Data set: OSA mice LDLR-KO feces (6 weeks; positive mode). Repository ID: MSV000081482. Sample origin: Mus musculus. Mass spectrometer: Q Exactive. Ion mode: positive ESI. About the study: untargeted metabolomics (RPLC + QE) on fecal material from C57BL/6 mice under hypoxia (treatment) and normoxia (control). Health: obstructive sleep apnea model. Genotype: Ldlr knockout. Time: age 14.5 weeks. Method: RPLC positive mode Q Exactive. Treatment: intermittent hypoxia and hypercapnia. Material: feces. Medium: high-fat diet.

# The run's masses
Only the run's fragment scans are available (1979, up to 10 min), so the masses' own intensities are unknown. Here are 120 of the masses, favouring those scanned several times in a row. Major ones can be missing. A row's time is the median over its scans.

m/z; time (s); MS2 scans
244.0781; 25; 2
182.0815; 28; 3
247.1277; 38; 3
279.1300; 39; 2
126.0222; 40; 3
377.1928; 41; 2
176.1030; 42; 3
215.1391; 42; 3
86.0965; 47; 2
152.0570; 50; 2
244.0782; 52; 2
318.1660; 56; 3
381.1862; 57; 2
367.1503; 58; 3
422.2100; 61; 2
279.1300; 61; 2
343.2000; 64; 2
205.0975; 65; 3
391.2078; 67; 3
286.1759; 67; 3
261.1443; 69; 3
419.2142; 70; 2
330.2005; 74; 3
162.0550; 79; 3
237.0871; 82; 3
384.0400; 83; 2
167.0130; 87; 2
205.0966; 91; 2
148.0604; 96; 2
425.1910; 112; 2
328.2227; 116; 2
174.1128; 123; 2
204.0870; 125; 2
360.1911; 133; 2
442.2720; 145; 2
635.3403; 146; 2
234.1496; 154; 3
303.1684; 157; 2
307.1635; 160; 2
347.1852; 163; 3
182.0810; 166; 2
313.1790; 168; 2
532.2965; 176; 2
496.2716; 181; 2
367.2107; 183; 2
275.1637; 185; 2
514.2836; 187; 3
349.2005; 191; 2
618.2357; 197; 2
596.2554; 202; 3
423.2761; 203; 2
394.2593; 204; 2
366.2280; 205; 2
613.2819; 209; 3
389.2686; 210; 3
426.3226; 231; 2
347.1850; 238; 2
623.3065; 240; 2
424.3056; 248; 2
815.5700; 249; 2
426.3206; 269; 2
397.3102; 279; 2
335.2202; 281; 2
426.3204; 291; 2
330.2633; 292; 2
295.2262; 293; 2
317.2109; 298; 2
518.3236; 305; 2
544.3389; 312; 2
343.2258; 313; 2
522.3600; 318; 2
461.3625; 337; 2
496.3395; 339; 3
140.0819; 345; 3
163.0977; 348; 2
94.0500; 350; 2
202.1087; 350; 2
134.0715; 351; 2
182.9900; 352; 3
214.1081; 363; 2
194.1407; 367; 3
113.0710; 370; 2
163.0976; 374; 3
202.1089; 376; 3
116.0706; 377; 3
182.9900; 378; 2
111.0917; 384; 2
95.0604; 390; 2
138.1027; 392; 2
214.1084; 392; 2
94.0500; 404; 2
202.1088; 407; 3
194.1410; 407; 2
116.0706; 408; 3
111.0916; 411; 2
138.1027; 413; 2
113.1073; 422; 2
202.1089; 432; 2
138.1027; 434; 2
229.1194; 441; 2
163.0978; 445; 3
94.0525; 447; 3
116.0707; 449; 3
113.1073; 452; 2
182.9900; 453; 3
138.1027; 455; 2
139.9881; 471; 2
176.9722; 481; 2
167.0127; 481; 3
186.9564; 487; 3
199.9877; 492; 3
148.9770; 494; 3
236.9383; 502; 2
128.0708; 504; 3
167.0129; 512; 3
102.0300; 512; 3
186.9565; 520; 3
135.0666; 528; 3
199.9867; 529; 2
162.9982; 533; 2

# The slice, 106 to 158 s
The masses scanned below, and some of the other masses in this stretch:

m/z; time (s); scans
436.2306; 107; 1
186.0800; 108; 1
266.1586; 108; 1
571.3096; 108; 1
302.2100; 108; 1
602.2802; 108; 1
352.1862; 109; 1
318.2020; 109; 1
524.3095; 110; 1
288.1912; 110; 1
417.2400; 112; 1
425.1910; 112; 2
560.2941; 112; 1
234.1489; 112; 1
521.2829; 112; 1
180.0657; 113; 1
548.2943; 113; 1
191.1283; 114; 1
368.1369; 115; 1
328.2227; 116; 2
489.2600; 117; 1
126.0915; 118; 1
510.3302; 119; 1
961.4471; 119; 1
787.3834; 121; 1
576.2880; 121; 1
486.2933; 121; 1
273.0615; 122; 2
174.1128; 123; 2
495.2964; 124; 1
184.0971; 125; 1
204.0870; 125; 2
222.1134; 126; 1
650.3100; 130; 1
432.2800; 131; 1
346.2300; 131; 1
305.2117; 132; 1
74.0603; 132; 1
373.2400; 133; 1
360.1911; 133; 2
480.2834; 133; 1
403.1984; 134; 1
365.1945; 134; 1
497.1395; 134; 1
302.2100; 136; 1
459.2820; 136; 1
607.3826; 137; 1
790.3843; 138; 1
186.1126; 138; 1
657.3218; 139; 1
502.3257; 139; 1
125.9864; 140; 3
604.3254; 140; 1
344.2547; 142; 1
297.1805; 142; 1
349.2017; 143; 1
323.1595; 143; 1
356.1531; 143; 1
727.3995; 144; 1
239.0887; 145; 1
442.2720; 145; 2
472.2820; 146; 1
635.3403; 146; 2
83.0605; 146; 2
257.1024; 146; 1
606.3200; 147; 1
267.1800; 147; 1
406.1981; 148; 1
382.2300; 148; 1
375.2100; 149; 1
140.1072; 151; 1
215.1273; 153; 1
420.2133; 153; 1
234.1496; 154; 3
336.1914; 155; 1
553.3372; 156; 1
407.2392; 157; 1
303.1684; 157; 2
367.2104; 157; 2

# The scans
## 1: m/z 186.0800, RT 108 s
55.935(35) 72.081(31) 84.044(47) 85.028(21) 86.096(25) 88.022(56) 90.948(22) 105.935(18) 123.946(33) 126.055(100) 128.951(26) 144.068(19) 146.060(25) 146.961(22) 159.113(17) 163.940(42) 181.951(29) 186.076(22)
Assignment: Low-mass fragments fit 72.081 C4H10N+. No confident formula. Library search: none.

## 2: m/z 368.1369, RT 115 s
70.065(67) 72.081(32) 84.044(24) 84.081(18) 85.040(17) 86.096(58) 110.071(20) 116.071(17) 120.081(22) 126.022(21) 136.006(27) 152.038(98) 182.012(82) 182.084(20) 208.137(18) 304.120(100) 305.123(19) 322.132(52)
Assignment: Neutral losses: CH2O2 to 322.132, CH2O2 + H2O to 304.120. Low-mass fragments fit 120.081 C8H10N+, 116.071 C5H10NO2+, 86.096 C5H12N+, 85.040 C3H5N2O+, 84.081 C5H10N+, 84.044 C4H6NO+, 72.081 C4H10N+, 70.065 C4H8N+. Possible markers: 120.081 (phenylalanine immonium), 86.096 (leucine or isoleucine immonium), 84.081 (lysine or pipecolate immonium). Tentative formulas, best first: C14H26NO8S+ 0.47. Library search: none.

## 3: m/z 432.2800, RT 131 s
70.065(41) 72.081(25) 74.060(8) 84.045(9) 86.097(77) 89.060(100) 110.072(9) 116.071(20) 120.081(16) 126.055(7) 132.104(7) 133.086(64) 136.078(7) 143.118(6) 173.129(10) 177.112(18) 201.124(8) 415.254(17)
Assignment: The ion is C18H42NO10+. (p = 0.98). Likely class: Organooxygen compounds. This scan alone may not settle the call.
Peak assignments:
- m/z 89.060 C4H9O2+
- m/z 133.086 C6H13O3+
- m/z 177.112 C8H17O4+
- m/z 415.254 C18H39O10+ loss of NH3

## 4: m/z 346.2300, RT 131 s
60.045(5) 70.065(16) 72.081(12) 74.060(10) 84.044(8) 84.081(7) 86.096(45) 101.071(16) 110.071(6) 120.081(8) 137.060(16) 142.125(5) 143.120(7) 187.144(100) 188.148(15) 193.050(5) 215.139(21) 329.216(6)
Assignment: Low-mass fragments fit 120.081 C8H10N+, 101.071 C4H9N2O+, 86.096 C5H12N+, 84.081 C5H10N+, 84.044 C4H6NO+, 74.060 C3H8NO+, 72.081 C4H10N+, 70.065 C4H8N+, 60.045 C2H6NO+. Possible markers: 86.096 (leucine or isoleucine immonium), 70.065 (proline immonium). No confident formula. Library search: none.

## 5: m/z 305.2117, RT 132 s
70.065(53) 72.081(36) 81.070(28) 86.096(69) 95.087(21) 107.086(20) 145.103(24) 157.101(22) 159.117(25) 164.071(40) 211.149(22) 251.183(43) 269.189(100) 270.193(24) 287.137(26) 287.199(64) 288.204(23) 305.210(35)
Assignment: Neutral losses: 2 H2O to 269.189. Low-mass fragments fit 159.117 C12H15+, 157.101 C12H13+, 107.086 C8H11+, 95.087 C7H11+, 86.096 C5H12N+, 81.070 C6H9+, 72.081 C4H10N+, 70.065 C4H8N+. Possible markers: 86.096 (leucine or isoleucine immonium), 70.065 (proline immonium). No confident formula. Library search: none.

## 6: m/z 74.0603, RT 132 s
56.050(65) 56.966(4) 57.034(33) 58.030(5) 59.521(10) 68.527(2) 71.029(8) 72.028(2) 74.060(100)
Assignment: The ion is C3H8NO+. Possibly formed in the source. (p = 1.00).
Peak assignments:
- m/z 56.050 C3H6N+ loss of H2O
- m/z 57.034 C3H5O+ loss of NH3
- m/z 58.030 C2H4NO+ loss of CH4
- m/z 74.060 precursor

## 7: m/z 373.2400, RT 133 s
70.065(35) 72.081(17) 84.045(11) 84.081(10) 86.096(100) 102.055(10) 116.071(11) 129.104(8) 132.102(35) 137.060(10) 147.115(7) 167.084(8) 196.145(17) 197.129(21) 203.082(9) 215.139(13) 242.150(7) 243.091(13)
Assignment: Low-mass fragments fit 116.071 C5H10NO2+, 102.055 C4H8NO2+, 86.096 C5H12N+, 84.081 C5H10N+, 84.045 C4H6NO+, 72.081 C4H10N+, 70.065 C4H8N+. Possible markers: 86.096 (leucine or isoleucine immonium), 70.065 (proline immonium). No confident formula. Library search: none.

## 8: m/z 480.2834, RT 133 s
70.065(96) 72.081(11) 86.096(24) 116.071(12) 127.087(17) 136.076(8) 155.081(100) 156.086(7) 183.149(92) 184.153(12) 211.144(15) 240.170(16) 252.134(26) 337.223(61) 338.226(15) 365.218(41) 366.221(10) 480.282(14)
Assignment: [M+H]+ of C23H37N5O6; a weak lead is CCC(C)C(NC(=O)C1CCCN1C(=O)CNC(=O)C1CCCN1)C(=O)N1CCCC1C(=O)O or something close to it. (p = 0.55). Likely class: Polypeptides.
Peak assignments:
- m/z 70.065 C4H8N+
- m/z 72.081 C4H10N+
- m/z 86.096 C5H12N+
- m/z 116.071 C5H10NO2+
- m/z 127.087 C6H11N2O+
- m/z 136.076 C8H10NO+
- m/z 155.081 C7H11N2O2+
- m/z 183.149 C10H19N2O+
- m/z 211.144 C11H19N2O2+
- m/z 240.170 C12H22N3O2+
- m/z 252.134 C12H18N3O3+
- m/z 337.223 C17H29N4O3+
- m/z 365.218 C18H29N4O4+
- m/z 480.282 precursor

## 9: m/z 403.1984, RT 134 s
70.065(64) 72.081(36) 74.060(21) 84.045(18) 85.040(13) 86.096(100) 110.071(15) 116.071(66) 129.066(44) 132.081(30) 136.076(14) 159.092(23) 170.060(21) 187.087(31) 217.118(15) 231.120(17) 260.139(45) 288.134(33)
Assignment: Ion formula probably C20H27N4O5+. (p = 0.70).
Peak assignments:
- m/z 70.065 C4H8N+
- m/z 72.081 C4H10N+
- m/z 74.060 C3H8NO+
- m/z 84.045 C4H6NO+
- m/z 85.040 C3H5N2O+
- m/z 86.096 C5H12N+
- m/z 110.071 C5H8N3+
- m/z 116.071 C5H10NO2+
- m/z 129.066 C5H9N2O2+
- m/z 132.081 C9H10N+
- m/z 136.076 C8H10NO+
- m/z 159.092 C10H11N2+
- m/z 170.060 C11H8NO+
- m/z 187.087 C11H11N2O+
- m/z 217.118 C9H17N2O4+
- m/z 260.139 C14H18N3O2+
- m/z 288.134 C15H18N3O3+

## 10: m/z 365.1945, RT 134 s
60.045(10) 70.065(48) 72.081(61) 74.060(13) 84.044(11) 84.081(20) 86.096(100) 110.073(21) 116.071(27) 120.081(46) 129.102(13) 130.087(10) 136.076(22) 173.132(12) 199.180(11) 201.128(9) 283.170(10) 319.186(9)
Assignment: Low-mass fragments fit 130.087 C6H12NO2+, 120.081 C8H10N+, 116.071 C5H10NO2+, 86.096 C5H12N+, 84.081 C5H10N+, 84.044 C4H6NO+, 74.060 C3H8NO+, 72.081 C4H10N+, 70.065 C4H8N+, 60.045 C2H6NO+. Possible markers: 120.081 (phenylalanine immonium), 86.096 (leucine or isoleucine immonium), 84.081 (lysine or pipecolate immonium). Tentative formulas, best first: C15H29N2O8+ 0.10. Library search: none.

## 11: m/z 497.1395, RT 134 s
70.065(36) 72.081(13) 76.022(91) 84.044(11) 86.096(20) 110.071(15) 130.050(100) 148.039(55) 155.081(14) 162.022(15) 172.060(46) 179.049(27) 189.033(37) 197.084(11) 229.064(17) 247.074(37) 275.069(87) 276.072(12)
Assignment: Low-mass fragments fit 130.050 C5H8NO3+, 86.096 C5H12N+, 84.044 C4H6NO+, 72.081 C4H10N+, 70.065 C4H8N+. Possible markers: 86.096 (leucine or isoleucine immonium), 70.065 (proline immonium). No confident formula. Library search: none.

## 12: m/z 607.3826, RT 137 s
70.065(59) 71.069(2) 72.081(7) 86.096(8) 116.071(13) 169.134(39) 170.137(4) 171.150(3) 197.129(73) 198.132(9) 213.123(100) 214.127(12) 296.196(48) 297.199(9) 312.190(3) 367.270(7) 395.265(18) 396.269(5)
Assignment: [M+H]+ of C30H50N6O7; a weak lead is CC(C)C(NC(=O)C1CCCN1)C(=O)NC(C(=O)NC(C(=O)N1CCCC1C(=O)N1CCCC1C(=O)O)C(C)C)C(C)C or something close to it. (p = 0.61). Likely class: Polypeptides.
Peak assignments:
- m/z 70.065 C4H8N+
- m/z 72.081 C4H10N+
- m/z 86.096 C5H12N+
- m/z 116.071 C5H10NO2+
- m/z 169.134 C9H17N2O+
- m/z 197.129 C10H17N2O2+
- m/z 213.123 C10H17N2O3+
- m/z 296.196 C15H26N3O3+
- m/z 395.265 C20H35N4O4+

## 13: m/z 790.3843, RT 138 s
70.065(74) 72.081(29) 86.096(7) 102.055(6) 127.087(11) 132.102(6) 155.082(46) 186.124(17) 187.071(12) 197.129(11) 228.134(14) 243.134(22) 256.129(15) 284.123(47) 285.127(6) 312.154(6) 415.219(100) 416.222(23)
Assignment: Low-mass fragments fit 102.055 C4H8NO2+, 86.096 C5H12N+, 72.081 C4H10N+, 70.065 C4H8N+. Possible markers: 70.065 (proline immonium). No confident formula. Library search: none.

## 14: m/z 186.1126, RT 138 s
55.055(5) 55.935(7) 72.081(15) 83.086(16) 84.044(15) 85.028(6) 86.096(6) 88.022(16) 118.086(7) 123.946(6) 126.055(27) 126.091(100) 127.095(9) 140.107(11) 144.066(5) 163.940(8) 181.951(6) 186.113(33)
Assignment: C9H16NO3+; most likely C9H15NO3 as [M+H]+. No structure assigned. (p = 0.81).
Peak assignments:
- m/z 55.055 C4H7+
- m/z 72.081 C4H10N+
- m/z 83.086 C6H11+
- m/z 84.044 C4H6NO+
- m/z 85.028 C4H5O2+
- m/z 86.096 C5H12N+
- m/z 118.086 C5H12NO2+ loss of C4H4O
- m/z 126.055 C6H8NO2+ loss of C3H8O
- m/z 126.091 C7H12NO+ loss of C2H4O2
- m/z 140.107 C8H14NO+ loss of CH2O2
- m/z 144.066 C6H10NO3+ loss of C3H6
- m/z 186.113 precursor

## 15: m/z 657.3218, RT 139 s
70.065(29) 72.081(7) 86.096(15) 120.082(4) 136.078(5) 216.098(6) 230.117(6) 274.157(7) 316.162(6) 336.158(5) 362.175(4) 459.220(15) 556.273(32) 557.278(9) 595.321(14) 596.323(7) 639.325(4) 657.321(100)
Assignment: C30H46N6NaO9+; most likely C30H46N6O9 as [M+Na]+. No structure assigned. Another ion of the same compound would help confirm this. (p = 0.73).
Peak assignments:
- m/z 70.065 C4H8N+
- m/z 72.081 C4H10N+
- m/z 86.096 C5H12N+
- m/z 595.321 C29H44N6NaO6+ loss of CH2O3
- m/z 657.321 precursor

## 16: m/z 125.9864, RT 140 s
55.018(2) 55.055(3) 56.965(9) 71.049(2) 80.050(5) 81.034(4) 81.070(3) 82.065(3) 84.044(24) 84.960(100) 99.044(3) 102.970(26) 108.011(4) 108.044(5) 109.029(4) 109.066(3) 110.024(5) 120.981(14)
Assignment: Likely calcium adduct ion: CaC3H4NO2+. (p = 0.65)

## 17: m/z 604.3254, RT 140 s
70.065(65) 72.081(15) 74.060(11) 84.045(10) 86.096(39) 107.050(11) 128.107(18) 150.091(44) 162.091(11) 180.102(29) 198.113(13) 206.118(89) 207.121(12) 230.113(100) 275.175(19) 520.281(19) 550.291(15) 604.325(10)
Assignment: Neutral losses: 3 H2O to 550.291. Low-mass fragments fit 107.050 C7H7O+, 86.096 C5H12N+, 84.045 C4H6NO+, 74.060 C3H8NO+, 72.081 C4H10N+, 70.065 C4H8N+. Possible markers: 86.096 (leucine or isoleucine immonium), 70.065 (proline immonium). No confident formula. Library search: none.

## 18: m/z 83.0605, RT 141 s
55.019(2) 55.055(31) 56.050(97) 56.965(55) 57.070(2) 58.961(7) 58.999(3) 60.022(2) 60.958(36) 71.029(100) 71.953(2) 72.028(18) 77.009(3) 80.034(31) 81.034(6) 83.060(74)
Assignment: Neutral losses: HCN to 56.050. Low-mass fragments fit 56.050 C3H6N+, 55.055 C4H7+. No confident formula. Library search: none.

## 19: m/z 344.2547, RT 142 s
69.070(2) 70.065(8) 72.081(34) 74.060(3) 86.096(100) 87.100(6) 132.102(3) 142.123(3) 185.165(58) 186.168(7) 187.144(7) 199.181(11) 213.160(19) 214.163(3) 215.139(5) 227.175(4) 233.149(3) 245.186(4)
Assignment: C17H34N3O4+; most likely C17H33N3O4 as [M+H]+. No structure assigned. (p = 0.99).
Chance of each structure for C17H33N3O4 [M+H]+:
- Val-Ile-Ile, CCC(C)C(NC(=O)C(NC(=O)C(N)C(C)C)C(C)CC)C(=O)O, p=6%
- Val-Ile-Leu, CCC(C)C(NC(=O)C(N)C(C)C)C(=O)NC(CC(C)C)C(=O)O, p=4%
- Val-Leu-Ile, CCC(C)C(NC(=O)C(CC(C)C)NC(=O)C(N)C(C)C)C(=O)O, p=3%
- other, p=87%
Peak assignments:
- m/z 70.065 C4H8N+
- m/z 72.081 C4H10N+
- m/z 86.096 C5H12N+
- m/z 185.165 C10H21N2O+
- m/z 187.144 C9H19N2O2+
- m/z 199.181 C11H23N2O+
- m/z 213.160 C11H21N2O2+
- m/z 215.139 C10H19N2O3+
- m/z 245.186 C12H25N2O3+ loss of C5H9NO

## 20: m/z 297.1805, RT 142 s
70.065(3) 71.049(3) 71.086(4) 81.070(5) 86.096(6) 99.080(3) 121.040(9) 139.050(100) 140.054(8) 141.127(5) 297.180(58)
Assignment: Ion formula probably C15H25N2O4+. This scan alone may not settle the call. (p = 0.73).
Peak assignments:
- m/z 81.070 C6H9+
- m/z 86.096 C5H12N+
- m/z 121.040 C6H5N2O+
- m/z 139.050 C6H7N2O2+
- m/z 141.127 C9H17O+
- m/z 297.180 precursor

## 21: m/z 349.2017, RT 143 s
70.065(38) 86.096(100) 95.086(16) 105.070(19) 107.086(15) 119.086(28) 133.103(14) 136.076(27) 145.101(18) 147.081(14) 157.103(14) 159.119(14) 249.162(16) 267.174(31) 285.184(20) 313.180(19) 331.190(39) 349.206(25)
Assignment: Neutral losses: H2O to 331.190, 2 H2O to 313.180, CH2O2 + H2O to 285.184. Low-mass fragments fit 145.101 C11H13+, 119.086 C9H11+, 107.086 C8H11+, 105.070 C8H9+, 95.086 C7H11+, 86.096 C5H12N+, 70.065 C4H8N+. Possible markers: 86.096 (leucine or isoleucine immonium), 70.065 (proline immonium). No confident formula. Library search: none.

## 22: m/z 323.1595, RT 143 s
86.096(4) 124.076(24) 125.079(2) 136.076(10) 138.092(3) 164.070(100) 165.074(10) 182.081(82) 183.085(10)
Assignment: Ion formula probably C16H23N2O5+. (p = 0.51).
Peak assignments:
- m/z 86.096 C5H12N+
- m/z 124.076 C7H10NO+
- m/z 136.076 C8H10NO+
- m/z 164.070 C9H10NO2+
- m/z 182.081 C9H12NO3+

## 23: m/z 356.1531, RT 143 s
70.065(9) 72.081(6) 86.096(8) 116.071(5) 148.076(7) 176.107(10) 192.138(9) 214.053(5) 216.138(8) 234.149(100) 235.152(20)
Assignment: Low-mass fragments fit 86.096 C5H12N+, 72.081 C4H10N+, 70.065 C4H8N+. Tentative formulas, best first: C17H26NO5S+ 0.48. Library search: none.

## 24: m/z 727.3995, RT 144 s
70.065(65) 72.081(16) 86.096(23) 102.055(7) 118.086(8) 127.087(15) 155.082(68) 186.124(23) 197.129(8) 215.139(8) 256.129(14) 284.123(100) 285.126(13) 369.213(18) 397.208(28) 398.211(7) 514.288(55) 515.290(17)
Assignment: Ion formula probably C32H55N8O11+. (p = 0.64).
Peak assignments:
- m/z 70.065 C4H8N+
- m/z 72.081 C4H10N+
- m/z 86.096 C5H12N+
- m/z 102.055 C4H8NO2+
- m/z 118.086 C5H12NO2+
- m/z 127.087 C6H11N2O+
- m/z 155.082 C7H11N2O2+
- m/z 186.124 C8H16N3O2+
- m/z 197.129 C10H17N2O2+
- m/z 215.139 C10H19N2O3+

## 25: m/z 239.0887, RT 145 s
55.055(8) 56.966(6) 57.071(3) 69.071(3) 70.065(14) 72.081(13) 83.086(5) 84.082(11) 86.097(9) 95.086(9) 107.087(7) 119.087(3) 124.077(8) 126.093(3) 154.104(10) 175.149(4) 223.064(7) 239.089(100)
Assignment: Low-mass fragments fit 107.087 C8H11+, 95.086 C7H11+, 83.086 C6H11+, 72.081 C4H10N+, 70.065 C4H8N+, 69.071 C5H9+, 57.071 C4H9+, 55.055 C4H7+. Possible markers: 70.065 (proline immonium). No confident formula. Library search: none.

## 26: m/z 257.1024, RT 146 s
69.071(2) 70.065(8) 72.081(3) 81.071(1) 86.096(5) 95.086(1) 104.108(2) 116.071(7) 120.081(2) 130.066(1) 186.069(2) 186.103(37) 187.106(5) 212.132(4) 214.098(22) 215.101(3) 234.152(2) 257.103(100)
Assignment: [M+H]+ of C13H12N4O2, probably Lumiflavin, Cc1cc2nc3c(O)nc(=O)nc-3n(C)c2cc1C. (p = 0.79). Likely class: Pteridines and derivatives.
Chance of each structure for C13H12N4O2 [M+H]+:
- Lumiflavin, Cc1cc2nc3c(O)nc(=O)nc-3n(C)c2cc1C, p=79%
- other, p=21%
Peak assignments:
- m/z 69.071 C5H9+
- m/z 70.065 C4H8N+
- m/z 120.081 C8H10N+
- m/z 186.103 C11H12N3+ loss of C2HNO2
- m/z 214.098 C12H12N3O+ loss of HNCO
- m/z 257.103 precursor

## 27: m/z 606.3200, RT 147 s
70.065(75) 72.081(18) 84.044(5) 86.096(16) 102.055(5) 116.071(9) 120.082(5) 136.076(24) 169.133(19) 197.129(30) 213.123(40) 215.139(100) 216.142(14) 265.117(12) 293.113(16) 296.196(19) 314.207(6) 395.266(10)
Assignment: Low-mass fragments fit 116.071 C5H10NO2+, 86.096 C5H12N+, 72.081 C4H10N+, 70.065 C4H8N+. Possible markers: 86.096 (leucine or isoleucine immonium), 70.065 (proline immonium). No confident formula. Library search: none.

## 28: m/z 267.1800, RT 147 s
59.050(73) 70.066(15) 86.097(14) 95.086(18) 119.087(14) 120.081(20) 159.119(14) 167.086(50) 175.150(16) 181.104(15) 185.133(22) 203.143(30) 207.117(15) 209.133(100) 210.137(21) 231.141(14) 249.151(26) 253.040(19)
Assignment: Low-mass fragments fit 120.081 C8H10N+, 86.097 C5H12N+, 70.066 C4H8N+, 59.050 C3H7O+. Possible markers: 120.081 (phenylalanine immonium), 70.066 (proline immonium). No confident formula. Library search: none.

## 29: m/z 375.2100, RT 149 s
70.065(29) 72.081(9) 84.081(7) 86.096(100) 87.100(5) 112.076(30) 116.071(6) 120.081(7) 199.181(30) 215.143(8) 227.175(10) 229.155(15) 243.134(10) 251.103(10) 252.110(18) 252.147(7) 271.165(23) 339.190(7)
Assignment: Ion formula probably C17H31N2O7+. (p = 0.53).
Peak assignments:
- m/z 70.065 C4H8N+
- m/z 72.081 C4H10N+
- m/z 84.081 C5H10N+
- m/z 86.096 C5H12N+
- m/z 112.076 C6H10NO+
- m/z 116.071 C5H10NO2+
- m/z 120.081 C8H10N+
- m/z 199.181 C11H23N2O+
- m/z 215.143 C15H19O+
- m/z 227.175 C12H23N2O2+
- m/z 229.155 C11H21N2O3+
- m/z 243.134 C11H19N2O4+
- m/z 252.110 C9H18NO7+
- m/z 271.165 C13H23N2O4+
- m/z 339.190 C17H27N2O5+ loss of 2 H2O

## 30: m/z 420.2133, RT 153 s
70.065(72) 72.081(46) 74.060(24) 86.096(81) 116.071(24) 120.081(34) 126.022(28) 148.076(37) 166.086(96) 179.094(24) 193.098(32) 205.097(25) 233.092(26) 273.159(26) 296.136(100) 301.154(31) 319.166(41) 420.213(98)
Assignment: Low-mass fragments fit 120.081 C8H10N+, 116.071 C5H10NO2+, 86.096 C5H12N+, 74.060 C3H8NO+, 72.081 C4H10N+, 70.065 C4H8N+. Possible markers: 120.081 (phenylalanine immonium), 86.096 (leucine or isoleucine immonium), 70.065 (proline immonium). Tentative formulas, best first: C21H30N3O6+ 0.20. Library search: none.

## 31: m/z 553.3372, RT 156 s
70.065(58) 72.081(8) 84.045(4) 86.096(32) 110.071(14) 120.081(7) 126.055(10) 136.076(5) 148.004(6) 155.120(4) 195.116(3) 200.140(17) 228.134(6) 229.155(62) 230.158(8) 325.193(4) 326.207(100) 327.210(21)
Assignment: [M+H]+ of C26H44N6O7; a weak lead is CCC(C)C(NC(=O)C(N)CC(N)=O)C(=O)N1CCCC1C(=O)N1CCCC1C(=O)NC(CC(C)C)C(=O)O or something close to it. (p = 0.53). Likely class: Polypeptides.
Peak assignments:
- m/z 70.065 C4H8N+
- m/z 72.081 C4H10N+
- m/z 86.096 C5H12N+
- m/z 110.071 C5H8N3+
- m/z 120.081 C8H10N+
- m/z 126.055 C6H8NO2+
- m/z 136.076 C8H10NO+
- m/z 200.140 C9H18N3O2+
- m/z 228.134 C10H18N3O3+
- m/z 229.155 C11H21N2O3+
- m/z 326.207 C16H28N3O4+

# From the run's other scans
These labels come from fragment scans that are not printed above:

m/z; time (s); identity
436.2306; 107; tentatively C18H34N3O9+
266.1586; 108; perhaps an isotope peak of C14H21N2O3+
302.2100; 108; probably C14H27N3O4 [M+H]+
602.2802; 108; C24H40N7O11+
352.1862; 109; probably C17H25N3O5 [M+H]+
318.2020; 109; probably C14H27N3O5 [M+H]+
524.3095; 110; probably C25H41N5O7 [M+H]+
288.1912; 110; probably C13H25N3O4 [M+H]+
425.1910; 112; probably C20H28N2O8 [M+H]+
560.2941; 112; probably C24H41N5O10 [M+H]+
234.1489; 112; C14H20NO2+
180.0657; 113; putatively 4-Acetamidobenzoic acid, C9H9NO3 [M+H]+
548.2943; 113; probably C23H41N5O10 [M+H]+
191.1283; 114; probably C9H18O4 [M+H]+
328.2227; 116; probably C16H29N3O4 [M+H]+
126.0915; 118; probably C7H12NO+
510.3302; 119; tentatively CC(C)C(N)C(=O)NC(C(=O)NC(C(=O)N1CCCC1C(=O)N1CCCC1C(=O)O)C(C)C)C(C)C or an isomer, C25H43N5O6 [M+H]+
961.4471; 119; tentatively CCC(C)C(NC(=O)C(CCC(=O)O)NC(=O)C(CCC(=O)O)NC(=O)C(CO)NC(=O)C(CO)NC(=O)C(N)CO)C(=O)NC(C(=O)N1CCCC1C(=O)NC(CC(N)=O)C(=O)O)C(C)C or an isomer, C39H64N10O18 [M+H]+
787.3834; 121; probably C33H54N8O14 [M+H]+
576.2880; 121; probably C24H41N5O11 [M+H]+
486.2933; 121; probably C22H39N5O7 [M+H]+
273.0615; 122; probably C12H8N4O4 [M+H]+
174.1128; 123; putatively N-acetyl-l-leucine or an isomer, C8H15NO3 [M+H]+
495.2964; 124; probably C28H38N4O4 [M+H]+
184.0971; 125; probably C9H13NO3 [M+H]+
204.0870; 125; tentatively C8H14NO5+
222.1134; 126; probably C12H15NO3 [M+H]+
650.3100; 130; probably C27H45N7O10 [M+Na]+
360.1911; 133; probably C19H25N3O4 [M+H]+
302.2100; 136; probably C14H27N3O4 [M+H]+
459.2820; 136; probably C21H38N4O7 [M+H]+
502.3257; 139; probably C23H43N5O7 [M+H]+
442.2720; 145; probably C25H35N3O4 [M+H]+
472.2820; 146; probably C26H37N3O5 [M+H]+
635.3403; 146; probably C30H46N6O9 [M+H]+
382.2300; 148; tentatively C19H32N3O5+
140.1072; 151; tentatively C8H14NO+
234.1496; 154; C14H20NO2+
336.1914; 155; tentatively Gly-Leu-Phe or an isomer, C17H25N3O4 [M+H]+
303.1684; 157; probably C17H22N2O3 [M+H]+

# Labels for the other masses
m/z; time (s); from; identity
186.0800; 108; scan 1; unassigned
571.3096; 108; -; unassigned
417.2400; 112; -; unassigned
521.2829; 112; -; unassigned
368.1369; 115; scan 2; unassigned
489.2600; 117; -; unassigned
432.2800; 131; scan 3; probably C18H42NO10+
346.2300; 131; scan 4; unassigned
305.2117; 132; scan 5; unassigned
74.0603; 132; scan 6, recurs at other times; C3H8NO+ (perhaps background, or a peak's tail)
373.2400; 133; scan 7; unassigned
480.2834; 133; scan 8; tentatively CCC(C)C(NC(=O)C1CCCN1C(=O)CNC(=O)C1CCCN1)C(=O)N1CCCC1C(=O)O or an isomer, C23H37N5O6 [M+H]+
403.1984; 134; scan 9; tentatively C20H27N4O5+
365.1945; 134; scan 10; unassigned
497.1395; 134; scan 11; unassigned
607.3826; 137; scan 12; tentatively CC(C)C(NC(=O)C1CCCN1)C(=O)NC(C(=O)NC(C(=O)N1CCCC1C(=O)N1CCCC1C(=O)O)C(C)C)C(C)C or an isomer, C30H50N6O7 [M+H]+
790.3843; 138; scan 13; unassigned
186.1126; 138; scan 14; probably C9H15NO3 [M+H]+
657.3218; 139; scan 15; probably C30H46N6O9 [M+Na]+
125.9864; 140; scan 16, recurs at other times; probably a calcium adduct ion (perhaps background, or a peak's tail)
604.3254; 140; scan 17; unassigned
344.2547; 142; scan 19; probably C17H33N3O4 [M+H]+
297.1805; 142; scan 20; tentatively C15H25N2O4+
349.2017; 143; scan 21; unassigned
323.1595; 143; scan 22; tentatively C16H23N2O5+
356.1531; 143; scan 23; unassigned
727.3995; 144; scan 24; tentatively C32H55N8O11+
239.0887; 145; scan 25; unassigned
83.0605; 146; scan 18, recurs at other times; unassigned (perhaps background, or a peak's tail)
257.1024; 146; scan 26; likely Lumiflavin, C13H12N4O2 [M+H]+
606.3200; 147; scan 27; unassigned
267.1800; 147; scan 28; unassigned
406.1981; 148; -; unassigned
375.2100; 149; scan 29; tentatively C17H31N2O7+
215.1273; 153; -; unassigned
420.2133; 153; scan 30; unassigned
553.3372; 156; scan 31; tentatively CCC(C)C(NC(=O)C(N)CC(N)=O)C(=O)N1CCCC1C(=O)N1CCCC1C(=O)NC(CC(C)C)C(=O)O or an isomer, C26H44N6O7 [M+H]+
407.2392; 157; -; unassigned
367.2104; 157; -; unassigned